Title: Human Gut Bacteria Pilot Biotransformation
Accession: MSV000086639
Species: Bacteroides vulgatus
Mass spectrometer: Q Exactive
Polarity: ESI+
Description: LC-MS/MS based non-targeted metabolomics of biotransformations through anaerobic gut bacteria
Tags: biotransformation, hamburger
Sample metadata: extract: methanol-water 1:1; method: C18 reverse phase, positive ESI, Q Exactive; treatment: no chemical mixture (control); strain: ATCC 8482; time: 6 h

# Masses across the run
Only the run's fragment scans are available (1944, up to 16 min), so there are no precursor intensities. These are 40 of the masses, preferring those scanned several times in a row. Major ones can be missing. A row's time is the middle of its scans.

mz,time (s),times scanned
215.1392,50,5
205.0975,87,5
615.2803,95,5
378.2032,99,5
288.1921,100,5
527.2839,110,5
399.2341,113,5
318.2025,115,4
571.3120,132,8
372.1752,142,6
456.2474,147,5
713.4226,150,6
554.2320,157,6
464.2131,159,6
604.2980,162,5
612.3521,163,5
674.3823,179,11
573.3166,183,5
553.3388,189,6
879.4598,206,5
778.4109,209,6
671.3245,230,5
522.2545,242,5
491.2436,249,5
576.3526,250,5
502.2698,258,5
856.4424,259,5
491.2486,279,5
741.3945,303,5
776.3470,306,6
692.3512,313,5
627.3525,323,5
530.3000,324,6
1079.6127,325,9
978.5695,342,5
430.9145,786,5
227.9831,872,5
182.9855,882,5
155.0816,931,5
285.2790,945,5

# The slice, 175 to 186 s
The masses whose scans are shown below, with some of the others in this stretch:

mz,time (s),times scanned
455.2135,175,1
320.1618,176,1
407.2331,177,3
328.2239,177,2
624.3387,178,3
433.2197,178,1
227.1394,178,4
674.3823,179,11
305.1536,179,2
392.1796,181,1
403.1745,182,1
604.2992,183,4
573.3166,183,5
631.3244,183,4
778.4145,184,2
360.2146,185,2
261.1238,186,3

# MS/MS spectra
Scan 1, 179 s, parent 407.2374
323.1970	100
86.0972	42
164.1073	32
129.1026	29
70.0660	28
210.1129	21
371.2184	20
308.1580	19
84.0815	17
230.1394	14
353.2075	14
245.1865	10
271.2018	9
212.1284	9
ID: Ion formula probably C18H35N2O8+. This scan alone may not settle the call. Estimated probability 0.65.

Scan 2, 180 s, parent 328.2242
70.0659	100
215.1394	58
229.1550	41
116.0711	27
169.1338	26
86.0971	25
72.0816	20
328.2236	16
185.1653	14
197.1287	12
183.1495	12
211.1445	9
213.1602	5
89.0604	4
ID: C16H30N3O4+; most likely C16H29N3O4 as [M+H]+. No structure assigned. Estimated probability 0.99.
Chance of each structure for C16H29N3O4 [M+H]+: Diprotin B, CC(C)CC(NC(=O)C1CCCN1C(=O)C(N)C(C)C)C(=O)O, p=18%; CCC(C)C(NC(=O)C1CCCN1C(=O)C(N)C(C)C)C(=O)O, p=12%; Ile-Pro-Val, CCC(C)C(N)C(=O)N1CCCC1C(=O)NC(C(=O)O)C(C)C, p=11%; Leu-Pro-Val, CC(C)CC(N)C(=O)N1CCCC1C(=O)NC(C(=O)O)C(C)C, p=4%; other, p=55%

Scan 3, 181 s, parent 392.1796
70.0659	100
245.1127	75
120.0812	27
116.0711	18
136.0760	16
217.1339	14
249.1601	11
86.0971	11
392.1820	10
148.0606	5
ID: C19H26N3O6+; most likely C19H25N3O6 as [M+H]+. No structure assigned. Estimated probability 0.78.
Chance of each structure for C19H25N3O6 [M+H]+: Pro-Phe-Glu, O=C(O)CCC(NC(=O)C(Cc1ccccc1)NC(=O)C1CCCN1)C(=O)O, p=9%; Pro-Glu-Phe, O=C(O)CCC(NC(=O)C1CCCN1)C(=O)NC(Cc1ccccc1)C(=O)O, p=9%; COC(=O)C(CC(=O)O)NC(=O)C1CCCN1C(=O)C(N)Cc1ccccc1 (in silico), p=3%; other, p=79%

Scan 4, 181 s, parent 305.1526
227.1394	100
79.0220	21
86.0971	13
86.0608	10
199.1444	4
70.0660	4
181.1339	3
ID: Small ions: 86.0971 C5H12N+, 86.0608 C4H8NO+. Formula candidates: C13H25N2O4S+ 0.19. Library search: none.

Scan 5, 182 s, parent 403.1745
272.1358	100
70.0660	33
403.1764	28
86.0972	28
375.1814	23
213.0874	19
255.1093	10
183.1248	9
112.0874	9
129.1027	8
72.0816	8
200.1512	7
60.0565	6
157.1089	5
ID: Ion formula probably C15H27N6O5S+. Estimated probability 0.64.
Chance of each structure for C15H28N6O6S [M+H-H2O]+: Arg-Asp-Met, CSCCC(NC(=O)C(CC(=O)O)NC(=O)C(N)CCCN=C(N)N)C(=O)O, p=47%; other, p=53%

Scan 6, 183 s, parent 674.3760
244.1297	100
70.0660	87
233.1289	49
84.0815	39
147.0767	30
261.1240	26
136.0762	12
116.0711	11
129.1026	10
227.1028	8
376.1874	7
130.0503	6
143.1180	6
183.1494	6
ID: Small ions: 147.0767 C5H11N2O3+, 136.0762 C8H10NO+, 116.0711 C5H10NO2+, 84.0815 C5H10N+, 70.0660 C4H8N+. Possible markers: 84.0815 (lysine or pipecolate immonium), 70.0660 (proline immonium). No confident formula. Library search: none.

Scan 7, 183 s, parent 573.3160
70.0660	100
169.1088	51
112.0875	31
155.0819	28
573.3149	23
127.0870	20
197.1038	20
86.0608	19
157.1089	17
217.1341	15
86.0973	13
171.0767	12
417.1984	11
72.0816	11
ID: [M+H]+ of C27H40N8O6; a weak lead is NC(N)=NCCCC(N)C(=O)NCC(=O)N1CCCC1C(=O)NC(Cc1ccccc1)C(=O)N1CCCC1C(=O)O or something close to it. Estimated probability 0.52.
Chance of each structure for C27H40N8O6 [M+H]+: NC(N)=NCCCC(N)C(=O)NCC(=O)N1CCCC1C(=O)NC(Cc1ccccc1)C(=O)N1CCCC1C(=O)O, p=42%; other, p=58%

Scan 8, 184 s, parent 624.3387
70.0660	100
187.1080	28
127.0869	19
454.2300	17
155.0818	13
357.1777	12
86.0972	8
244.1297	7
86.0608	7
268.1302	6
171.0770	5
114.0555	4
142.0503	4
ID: Small ions: 155.0818 C7H11N2O2+, 127.0869 C6H11N2O+, 86.0972 C5H12N+, 86.0608 C4H8NO+, 70.0660 C4H8N+. Possible markers: 70.0660 (proline immonium). No confident formula. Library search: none.

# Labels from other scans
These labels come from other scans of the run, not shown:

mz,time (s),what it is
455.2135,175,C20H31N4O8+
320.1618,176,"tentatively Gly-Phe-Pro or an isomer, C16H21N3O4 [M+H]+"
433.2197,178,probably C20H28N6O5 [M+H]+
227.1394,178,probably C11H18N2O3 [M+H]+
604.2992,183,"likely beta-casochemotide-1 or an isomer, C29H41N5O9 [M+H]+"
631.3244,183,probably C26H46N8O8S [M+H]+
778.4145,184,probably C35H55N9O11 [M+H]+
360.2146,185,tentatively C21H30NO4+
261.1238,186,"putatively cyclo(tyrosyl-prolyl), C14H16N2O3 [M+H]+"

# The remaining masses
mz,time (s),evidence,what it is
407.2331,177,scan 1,tentatively C18H35N2O8+
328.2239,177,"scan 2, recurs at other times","probably C16H29N3O4 [M+H]+ (perhaps background, or a peak's tail)"
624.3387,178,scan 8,unknown
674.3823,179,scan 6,unknown
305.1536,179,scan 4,unknown
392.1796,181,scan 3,probably C19H25N3O6 [M+H]+
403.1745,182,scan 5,tentatively C15H27N6O5S+
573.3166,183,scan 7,"tentatively NC(N)=NCCCC(N)C(=O)NCC(=O)N1CCCC1C(=O)NC(Cc1ccccc1)C(=O)N1CCCC1C(=O)O or an isomer, C27H40N8O6 [M+H]+"